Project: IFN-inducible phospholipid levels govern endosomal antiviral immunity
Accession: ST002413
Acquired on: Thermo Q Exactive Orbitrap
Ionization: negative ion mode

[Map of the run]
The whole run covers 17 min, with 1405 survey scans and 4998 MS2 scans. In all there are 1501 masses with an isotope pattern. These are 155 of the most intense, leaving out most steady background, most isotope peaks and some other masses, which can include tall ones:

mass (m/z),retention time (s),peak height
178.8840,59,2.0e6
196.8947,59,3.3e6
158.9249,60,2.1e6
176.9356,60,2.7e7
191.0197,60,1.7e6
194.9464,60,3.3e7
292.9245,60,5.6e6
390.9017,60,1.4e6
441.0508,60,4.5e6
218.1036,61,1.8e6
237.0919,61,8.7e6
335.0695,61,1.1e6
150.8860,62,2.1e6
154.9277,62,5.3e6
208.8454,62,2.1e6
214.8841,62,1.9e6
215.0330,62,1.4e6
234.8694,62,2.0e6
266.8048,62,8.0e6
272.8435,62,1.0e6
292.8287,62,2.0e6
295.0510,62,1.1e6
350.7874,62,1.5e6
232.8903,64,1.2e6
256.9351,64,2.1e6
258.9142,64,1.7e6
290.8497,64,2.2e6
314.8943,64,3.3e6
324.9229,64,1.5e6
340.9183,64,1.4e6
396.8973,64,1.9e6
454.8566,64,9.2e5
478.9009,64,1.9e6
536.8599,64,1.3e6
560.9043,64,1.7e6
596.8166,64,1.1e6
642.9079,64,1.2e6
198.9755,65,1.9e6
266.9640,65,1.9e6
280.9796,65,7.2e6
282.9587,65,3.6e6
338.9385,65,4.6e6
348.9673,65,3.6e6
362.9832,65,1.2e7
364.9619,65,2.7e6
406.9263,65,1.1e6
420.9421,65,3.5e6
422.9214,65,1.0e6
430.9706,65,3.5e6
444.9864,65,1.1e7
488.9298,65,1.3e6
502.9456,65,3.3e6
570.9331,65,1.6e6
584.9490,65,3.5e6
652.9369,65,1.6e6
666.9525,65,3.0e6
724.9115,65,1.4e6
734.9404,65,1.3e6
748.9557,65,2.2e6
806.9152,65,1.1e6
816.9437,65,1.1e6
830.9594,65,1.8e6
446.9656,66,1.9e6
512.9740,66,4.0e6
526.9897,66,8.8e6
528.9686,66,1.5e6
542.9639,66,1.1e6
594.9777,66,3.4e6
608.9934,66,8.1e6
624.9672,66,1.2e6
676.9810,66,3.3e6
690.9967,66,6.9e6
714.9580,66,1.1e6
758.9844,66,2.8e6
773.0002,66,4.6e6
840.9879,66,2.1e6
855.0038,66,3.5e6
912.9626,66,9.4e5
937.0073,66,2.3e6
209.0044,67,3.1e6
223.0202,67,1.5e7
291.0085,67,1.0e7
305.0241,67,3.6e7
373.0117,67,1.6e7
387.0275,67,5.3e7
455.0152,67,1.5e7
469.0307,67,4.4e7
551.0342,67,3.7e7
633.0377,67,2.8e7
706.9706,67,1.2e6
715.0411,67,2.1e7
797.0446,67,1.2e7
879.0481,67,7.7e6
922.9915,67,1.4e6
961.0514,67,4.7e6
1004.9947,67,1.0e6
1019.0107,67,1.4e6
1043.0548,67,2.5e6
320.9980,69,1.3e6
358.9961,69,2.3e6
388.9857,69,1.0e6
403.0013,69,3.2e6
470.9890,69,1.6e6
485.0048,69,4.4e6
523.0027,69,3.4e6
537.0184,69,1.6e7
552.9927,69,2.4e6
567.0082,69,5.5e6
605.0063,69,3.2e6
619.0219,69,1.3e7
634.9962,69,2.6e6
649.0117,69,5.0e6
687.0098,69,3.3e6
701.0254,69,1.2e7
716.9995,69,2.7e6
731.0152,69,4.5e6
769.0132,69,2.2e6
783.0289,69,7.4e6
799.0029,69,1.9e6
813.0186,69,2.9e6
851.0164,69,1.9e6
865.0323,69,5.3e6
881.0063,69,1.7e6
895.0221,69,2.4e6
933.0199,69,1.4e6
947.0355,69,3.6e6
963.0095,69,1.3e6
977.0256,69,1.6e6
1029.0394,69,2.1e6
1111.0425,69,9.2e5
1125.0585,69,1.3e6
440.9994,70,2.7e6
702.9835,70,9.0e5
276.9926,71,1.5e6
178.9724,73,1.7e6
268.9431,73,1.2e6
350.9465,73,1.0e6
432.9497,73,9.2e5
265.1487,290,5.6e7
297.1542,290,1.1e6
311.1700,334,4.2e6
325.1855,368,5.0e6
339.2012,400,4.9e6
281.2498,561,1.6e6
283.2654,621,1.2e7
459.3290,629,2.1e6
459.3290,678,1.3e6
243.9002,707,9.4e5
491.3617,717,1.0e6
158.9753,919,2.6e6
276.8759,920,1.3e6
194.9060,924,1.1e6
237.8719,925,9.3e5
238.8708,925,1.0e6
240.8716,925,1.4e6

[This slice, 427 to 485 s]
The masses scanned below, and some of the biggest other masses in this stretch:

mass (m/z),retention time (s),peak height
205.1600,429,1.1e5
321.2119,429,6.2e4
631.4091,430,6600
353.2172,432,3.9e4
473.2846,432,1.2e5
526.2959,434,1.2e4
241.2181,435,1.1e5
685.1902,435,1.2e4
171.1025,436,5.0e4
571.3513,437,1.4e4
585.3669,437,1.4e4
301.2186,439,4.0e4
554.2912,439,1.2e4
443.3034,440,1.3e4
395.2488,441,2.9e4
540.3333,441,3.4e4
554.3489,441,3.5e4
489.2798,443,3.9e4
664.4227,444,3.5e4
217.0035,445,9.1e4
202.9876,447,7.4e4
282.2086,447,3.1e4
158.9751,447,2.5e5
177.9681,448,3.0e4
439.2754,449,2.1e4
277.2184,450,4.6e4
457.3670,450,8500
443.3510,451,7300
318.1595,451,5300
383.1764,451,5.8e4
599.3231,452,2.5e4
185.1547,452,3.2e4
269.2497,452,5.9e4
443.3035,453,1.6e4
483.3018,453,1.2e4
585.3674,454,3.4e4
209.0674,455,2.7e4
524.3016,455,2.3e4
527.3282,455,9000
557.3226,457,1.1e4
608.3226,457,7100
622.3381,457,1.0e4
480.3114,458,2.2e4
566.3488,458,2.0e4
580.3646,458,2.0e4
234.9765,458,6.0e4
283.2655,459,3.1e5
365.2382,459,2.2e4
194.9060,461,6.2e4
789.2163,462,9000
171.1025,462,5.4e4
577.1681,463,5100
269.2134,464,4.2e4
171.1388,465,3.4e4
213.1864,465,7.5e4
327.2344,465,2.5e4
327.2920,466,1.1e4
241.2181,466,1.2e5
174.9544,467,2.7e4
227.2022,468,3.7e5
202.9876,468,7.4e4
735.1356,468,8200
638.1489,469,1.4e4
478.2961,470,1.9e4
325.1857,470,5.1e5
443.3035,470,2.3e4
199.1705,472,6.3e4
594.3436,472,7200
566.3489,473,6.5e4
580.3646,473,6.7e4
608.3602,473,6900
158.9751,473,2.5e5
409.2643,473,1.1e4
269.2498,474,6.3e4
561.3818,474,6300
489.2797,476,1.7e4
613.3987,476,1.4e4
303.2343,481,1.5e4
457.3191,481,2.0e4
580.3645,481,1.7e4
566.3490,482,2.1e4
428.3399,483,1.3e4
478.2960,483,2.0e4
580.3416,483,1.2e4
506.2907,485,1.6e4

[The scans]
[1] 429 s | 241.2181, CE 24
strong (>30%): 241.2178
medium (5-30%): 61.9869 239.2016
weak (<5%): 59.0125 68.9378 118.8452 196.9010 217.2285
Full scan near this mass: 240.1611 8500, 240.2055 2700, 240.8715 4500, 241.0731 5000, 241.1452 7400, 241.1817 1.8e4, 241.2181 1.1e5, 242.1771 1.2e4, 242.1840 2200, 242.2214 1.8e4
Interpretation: Tentative composition C15H29O2-. A better scan would help confirm this.

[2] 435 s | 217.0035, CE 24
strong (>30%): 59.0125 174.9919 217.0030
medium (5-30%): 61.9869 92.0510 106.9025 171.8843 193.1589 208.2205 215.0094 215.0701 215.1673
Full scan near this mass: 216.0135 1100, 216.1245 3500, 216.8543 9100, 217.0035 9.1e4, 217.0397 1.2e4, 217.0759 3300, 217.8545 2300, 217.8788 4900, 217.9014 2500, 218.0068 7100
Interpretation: Mass differences fit C2H2O to 174.9919. Candidate ion formulas, none certain: C4H11O6P2-, score 0.37. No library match.

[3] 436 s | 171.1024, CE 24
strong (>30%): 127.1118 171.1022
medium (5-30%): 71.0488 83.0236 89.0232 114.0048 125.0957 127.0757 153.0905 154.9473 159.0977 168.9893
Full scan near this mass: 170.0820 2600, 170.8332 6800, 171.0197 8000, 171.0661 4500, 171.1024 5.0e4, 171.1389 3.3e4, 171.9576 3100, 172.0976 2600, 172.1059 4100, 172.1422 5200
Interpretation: Tentative composition C9H15O3-. This spectrum alone may not be enough to confirm it. The spectrum may be mixed.

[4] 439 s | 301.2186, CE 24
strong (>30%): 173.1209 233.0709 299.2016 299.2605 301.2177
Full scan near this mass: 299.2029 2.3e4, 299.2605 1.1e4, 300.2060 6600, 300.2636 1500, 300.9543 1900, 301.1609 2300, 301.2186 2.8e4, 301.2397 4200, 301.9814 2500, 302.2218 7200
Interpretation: Ion formula C20H29O2-; adduct and structure open. A better scan would help confirm this.

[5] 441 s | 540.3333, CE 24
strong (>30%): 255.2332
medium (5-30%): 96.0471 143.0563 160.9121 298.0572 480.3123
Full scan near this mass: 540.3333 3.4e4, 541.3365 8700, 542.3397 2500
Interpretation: lysophosphatidylcholine; LPC 16:0; C24H50NO7P; [M+HCOO]-.
Annotated peaks: m/z 96.0471 C5H6NO-; m/z 255.2332 C16H31O2-; m/z 480.3123 C23H47NO7P- loss of C2H4O2

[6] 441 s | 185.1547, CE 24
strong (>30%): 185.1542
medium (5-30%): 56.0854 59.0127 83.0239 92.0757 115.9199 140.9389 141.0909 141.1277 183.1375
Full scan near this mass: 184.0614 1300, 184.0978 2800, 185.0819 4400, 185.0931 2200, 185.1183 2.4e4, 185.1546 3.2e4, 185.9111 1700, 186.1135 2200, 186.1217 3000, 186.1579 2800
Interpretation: Tentative composition C11H21O2-. A better scan would help confirm this. The spectrum may be mixed.

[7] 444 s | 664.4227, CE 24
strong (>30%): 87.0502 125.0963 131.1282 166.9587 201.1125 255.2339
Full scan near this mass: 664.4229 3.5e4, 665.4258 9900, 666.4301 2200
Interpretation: A weak lead: PC 25:1;O2, C33H64NO10P, [M-H]-.
Annotated peaks: m/z 125.0963 C8H13O-; m/z 201.1125 C10H17O4-; m/z 255.2339 C16H31O2-

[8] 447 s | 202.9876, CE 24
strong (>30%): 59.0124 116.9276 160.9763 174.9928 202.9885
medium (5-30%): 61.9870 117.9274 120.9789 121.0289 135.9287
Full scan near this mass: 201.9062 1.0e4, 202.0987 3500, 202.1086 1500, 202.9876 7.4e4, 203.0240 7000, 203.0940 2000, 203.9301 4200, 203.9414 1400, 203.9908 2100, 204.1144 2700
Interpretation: Mass differences fit CO to 174.9928, C2H2O to 160.9763. No confident formula. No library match.

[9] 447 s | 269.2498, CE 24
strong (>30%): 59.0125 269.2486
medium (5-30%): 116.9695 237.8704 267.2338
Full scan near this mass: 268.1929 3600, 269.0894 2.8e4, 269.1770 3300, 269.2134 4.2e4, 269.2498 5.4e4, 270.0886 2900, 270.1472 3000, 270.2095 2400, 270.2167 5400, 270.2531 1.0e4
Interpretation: Ion C17H33O2-, likely [M-H]- of C17H34O2; structure open.
Chance of each structure for C17H34O2 [M-H]-: 17-hydroxyheptadecanal, O=CCCCCCCCCCCCCCCCCO, p=0.09; heptadec-8-ene-1,2-diol, CCCCCCCCC=CCCCCCC(O)CO, p=0.05; none of these, p=0.86
Annotated peaks: m/z 59.0125 C2H3O2-; m/z 269.2486 precursor

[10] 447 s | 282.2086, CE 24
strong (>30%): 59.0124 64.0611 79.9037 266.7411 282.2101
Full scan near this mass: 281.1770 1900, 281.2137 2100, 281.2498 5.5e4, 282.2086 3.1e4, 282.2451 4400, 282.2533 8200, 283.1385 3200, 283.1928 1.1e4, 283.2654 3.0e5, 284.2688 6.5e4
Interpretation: Ion formula C16H28NO3-; adduct and structure open. A better scan would help confirm this.

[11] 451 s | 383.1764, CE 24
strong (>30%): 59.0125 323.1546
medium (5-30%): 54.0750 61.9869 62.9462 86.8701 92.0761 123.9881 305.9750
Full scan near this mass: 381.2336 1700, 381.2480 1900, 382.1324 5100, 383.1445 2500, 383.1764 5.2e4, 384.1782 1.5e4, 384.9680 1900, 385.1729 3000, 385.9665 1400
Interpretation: Mass differences fit C2H4O2 to 323.1546. No confident formula. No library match.

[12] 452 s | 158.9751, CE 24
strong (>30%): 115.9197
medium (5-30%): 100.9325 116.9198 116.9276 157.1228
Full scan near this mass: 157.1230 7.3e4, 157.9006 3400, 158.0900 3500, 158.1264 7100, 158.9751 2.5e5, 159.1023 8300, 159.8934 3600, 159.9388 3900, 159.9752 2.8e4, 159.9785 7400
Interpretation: Reads as inorganic or metal-containing ion.

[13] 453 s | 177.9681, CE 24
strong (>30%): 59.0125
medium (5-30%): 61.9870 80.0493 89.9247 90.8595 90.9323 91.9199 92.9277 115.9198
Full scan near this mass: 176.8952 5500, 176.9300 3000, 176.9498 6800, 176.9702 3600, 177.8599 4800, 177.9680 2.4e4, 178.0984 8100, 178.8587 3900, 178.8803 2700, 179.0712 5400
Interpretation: Reads as inorganic or metal-containing ion.

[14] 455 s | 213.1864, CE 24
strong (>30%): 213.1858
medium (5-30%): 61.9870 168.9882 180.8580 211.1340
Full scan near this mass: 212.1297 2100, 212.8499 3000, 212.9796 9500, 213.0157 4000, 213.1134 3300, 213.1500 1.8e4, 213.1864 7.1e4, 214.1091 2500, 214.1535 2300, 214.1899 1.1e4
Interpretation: Tentative composition C13H25O2-. A better scan would help confirm this.

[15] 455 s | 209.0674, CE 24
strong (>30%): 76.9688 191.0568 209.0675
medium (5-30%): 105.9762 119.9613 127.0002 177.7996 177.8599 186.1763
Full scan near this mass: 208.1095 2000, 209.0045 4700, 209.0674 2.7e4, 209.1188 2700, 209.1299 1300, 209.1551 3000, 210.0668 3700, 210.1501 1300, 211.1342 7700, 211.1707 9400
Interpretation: Reads as inorganic or metal-containing ion. A better scan would help confirm this.

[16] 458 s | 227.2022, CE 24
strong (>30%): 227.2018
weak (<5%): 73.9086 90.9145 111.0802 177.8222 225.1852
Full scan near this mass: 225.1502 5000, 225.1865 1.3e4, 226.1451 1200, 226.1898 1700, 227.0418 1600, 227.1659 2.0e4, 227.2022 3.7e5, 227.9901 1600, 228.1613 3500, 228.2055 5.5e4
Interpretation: Tentative composition C14H27O2-. A better scan would help confirm this.

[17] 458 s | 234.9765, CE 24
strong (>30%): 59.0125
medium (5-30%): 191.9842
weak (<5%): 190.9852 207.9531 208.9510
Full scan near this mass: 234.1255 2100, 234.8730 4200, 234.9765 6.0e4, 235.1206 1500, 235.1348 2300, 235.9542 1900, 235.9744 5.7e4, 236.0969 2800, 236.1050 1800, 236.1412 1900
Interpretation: Candidate ion formulas, none certain: C3H9O8P2-, score 0.08. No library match.

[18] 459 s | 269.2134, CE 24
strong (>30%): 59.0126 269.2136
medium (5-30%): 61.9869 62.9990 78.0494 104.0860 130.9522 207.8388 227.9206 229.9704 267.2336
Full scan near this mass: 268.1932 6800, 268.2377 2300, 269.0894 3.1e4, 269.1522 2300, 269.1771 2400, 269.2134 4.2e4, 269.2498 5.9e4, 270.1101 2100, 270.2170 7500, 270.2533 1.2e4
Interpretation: Candidate ion formulas, none certain: C16H29O3-, score 0.23. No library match. The spectrum may be mixed.

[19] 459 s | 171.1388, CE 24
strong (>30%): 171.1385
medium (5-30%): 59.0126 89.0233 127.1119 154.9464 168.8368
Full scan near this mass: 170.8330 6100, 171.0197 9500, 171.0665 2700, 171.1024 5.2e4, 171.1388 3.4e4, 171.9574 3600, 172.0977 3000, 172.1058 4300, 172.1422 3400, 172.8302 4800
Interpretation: Tentative composition C10H19O2-. The spectrum may be mixed.

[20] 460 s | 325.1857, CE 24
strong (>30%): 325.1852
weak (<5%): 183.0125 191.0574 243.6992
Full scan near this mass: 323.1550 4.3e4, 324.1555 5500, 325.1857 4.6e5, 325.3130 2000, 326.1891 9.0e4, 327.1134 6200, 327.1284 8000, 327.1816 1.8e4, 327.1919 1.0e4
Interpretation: Tentative composition C18H29O3S-. A better scan would help confirm this.

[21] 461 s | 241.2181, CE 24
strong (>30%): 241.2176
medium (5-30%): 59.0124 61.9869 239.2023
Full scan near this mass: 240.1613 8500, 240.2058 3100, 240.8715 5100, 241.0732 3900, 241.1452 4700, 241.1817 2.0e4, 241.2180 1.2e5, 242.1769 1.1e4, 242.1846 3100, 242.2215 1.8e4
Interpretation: Tentative composition C15H29O2-. A better scan would help confirm this.

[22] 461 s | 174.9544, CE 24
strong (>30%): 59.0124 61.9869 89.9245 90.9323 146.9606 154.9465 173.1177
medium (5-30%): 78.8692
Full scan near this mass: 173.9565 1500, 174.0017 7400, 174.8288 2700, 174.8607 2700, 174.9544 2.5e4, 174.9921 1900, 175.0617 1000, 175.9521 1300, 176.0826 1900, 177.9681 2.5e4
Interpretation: Reads as inorganic or metal-containing ion.

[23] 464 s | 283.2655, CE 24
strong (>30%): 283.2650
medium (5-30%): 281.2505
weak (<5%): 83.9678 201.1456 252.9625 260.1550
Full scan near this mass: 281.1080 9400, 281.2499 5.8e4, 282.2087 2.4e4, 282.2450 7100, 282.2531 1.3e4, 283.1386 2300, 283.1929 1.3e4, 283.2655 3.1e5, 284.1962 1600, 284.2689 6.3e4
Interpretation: Ion C18H35O2-, likely [M-H]- of C18H36O2; structure open.

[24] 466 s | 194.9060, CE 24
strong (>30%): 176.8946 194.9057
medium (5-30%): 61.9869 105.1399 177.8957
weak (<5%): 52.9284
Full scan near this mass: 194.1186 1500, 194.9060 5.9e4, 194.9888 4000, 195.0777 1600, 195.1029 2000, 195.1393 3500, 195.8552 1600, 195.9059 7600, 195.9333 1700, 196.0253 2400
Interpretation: Reads as inorganic or metal-containing ion.

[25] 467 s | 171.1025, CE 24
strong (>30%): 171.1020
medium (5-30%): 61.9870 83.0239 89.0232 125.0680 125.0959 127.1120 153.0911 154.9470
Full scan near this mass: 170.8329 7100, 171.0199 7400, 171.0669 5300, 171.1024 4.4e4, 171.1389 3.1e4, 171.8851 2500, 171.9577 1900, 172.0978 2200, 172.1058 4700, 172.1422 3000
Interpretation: Tentative composition C9H15O3-. A better scan would help confirm this. The spectrum may be mixed.
Annotated peaks: m/z 89.0232 C3H5O3- loss of C6H10; m/z 125.0959 C8H13O- loss of CH2O2; m/z 127.1120 C8H15O- loss of CO2; m/z 153.0911 C9H13O2- loss of H2O; m/z 171.1020 precursor

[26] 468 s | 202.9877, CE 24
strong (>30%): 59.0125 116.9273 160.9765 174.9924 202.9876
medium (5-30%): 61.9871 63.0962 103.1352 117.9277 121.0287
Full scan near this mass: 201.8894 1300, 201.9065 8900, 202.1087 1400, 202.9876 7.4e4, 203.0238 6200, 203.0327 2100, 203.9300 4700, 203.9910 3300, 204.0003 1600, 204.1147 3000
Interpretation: Mass differences fit CO to 174.9924, C2H2O to 160.9765. No confident formula. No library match.

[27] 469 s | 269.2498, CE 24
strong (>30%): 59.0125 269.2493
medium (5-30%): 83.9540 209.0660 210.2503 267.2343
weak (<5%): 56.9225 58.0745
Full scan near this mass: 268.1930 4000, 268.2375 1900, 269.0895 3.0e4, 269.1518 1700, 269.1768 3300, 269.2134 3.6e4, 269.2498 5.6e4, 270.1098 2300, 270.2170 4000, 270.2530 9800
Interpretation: Ion C17H33O2-, likely [M-H]- of C17H34O2; structure open. The spectrum may be mixed.

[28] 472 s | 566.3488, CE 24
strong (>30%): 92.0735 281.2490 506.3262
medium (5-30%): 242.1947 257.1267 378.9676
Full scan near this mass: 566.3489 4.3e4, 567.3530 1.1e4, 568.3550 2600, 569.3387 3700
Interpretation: [M+HCOO]- of LPC 18:1, C26H52NO7P (rule-based lipid annotation).
Annotated peaks: m/z 281.2490 C18H33O2-; m/z 506.3262 C25H49NO7P- loss of C2H4O2

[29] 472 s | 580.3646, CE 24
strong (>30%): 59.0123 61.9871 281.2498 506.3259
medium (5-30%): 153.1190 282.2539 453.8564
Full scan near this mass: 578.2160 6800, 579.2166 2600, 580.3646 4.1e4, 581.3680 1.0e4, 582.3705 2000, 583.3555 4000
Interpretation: Ion formula C28H55NO9P-; adduct and structure open. Likely class: Glycerophospholipids.
Annotated peaks: m/z 281.2498 C18H33O2-; m/z 506.3259 C25H49NO7P- loss of C3H6O2

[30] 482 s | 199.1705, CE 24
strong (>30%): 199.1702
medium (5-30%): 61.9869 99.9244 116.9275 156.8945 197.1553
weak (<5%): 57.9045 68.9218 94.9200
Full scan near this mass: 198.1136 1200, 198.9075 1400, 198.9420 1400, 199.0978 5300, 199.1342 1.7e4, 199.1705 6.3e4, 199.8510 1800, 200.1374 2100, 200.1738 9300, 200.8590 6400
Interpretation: Tentative composition C12H23O2-. A better scan would help confirm this.

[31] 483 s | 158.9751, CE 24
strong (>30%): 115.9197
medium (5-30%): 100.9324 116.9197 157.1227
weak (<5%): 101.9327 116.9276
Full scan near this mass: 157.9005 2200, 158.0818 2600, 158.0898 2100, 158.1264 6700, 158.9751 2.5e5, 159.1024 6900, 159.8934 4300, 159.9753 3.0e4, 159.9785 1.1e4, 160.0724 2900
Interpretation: Reads as inorganic or metal-containing ion.

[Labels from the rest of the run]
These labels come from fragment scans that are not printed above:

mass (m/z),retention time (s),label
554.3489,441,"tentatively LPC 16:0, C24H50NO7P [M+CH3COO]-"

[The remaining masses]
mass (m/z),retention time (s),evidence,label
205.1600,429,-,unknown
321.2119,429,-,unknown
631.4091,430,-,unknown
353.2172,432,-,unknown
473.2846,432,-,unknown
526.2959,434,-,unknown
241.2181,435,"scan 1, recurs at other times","tentatively C15H29O2- (perhaps background, or a peak's tail)"
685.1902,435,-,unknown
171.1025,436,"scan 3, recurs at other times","tentatively C9H15O3- (the spectrum may be mixed) (perhaps background, or a peak's tail)"
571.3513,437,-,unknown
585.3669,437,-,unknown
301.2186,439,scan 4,probably C20H29O2-
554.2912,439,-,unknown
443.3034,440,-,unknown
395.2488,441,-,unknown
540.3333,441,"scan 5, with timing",probably [M+HCOO]- of the molecule that gives 554.3489 (tentatively LPC 16:0)
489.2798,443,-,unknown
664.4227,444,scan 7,"tentatively PC 25:1;O2, C33H64NO10P [M-H]-"
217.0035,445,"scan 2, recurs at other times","unknown (perhaps background, or a peak's tail)"
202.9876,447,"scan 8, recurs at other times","unknown (perhaps background, or a peak's tail)"
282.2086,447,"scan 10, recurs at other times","probably C16H28NO3- (perhaps background, or a peak's tail)"
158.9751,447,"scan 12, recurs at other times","probably an inorganic or metal-containing ion (perhaps background, or a peak's tail)"
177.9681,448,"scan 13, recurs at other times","probably an inorganic or metal-containing ion (perhaps background, or a peak's tail)"
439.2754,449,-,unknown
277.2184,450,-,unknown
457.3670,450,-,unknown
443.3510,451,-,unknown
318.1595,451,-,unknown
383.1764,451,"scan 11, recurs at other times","unknown (perhaps background, or a peak's tail)"
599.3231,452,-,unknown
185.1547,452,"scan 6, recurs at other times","tentatively C11H21O2- (the spectrum may be mixed) (perhaps background, or a peak's tail)"
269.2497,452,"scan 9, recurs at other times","probably C17H34O2 [M-H]- (perhaps background, or a peak's tail)"
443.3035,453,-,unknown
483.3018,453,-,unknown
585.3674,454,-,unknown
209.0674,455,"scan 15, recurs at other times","probably an inorganic or metal-containing ion (perhaps background, or a peak's tail)"
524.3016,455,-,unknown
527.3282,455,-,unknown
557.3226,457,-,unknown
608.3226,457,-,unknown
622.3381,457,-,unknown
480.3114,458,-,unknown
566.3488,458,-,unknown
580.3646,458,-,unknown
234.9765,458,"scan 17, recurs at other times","unknown (perhaps background, or a peak's tail)"
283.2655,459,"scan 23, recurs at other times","probably C18H36O2 [M-H]- (perhaps background, or a peak's tail)"
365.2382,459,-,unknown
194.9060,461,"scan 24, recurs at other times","probably an inorganic or metal-containing ion (perhaps background, or a peak's tail)"
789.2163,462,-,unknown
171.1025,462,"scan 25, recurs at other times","tentatively C9H15O3- (the spectrum may be mixed) (perhaps background, or a peak's tail)"
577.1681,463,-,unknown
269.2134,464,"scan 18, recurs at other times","unknown (perhaps background, or a peak's tail)"
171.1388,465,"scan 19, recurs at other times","tentatively C10H19O2- (the spectrum may be mixed) (perhaps background, or a peak's tail)"
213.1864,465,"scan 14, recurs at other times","tentatively C13H25O2- (perhaps background, or a peak's tail)"
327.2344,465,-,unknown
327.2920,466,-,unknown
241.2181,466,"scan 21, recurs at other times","tentatively C15H29O2- (perhaps background, or a peak's tail)"
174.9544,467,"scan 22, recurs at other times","probably an inorganic or metal-containing ion (perhaps background, or a peak's tail)"
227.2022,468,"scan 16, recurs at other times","tentatively C14H27O2- (perhaps background, or a peak's tail)"
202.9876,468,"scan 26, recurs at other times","unknown (perhaps background, or a peak's tail)"
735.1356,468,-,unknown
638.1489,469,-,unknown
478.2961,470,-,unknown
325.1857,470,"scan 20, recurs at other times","tentatively C18H29O3S- (perhaps background, or a peak's tail)"
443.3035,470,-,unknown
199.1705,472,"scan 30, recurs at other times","tentatively C12H23O2- (perhaps background, or a peak's tail)"
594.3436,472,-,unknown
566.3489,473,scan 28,"LPC 18:1, C26H52NO7P [M+HCOO]-"
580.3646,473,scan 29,C28H55NO9P-
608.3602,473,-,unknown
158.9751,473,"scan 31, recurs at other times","probably an inorganic or metal-containing ion (perhaps background, or a peak's tail)"
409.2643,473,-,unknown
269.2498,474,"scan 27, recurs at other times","probably C17H34O2 [M-H]- (the spectrum may be mixed) (perhaps background, or a peak's tail)"
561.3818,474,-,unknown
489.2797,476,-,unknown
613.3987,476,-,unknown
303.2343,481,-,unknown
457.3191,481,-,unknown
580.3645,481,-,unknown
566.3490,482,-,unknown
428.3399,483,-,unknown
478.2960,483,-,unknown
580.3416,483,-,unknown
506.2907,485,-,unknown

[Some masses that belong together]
- At 441 s, 2 masses probably come from one molecule, tentatively LPC 16:0 (C24H50NO7P): 554.3489 [M+CH3COO]- and 540.3333 [M+HCOO]-.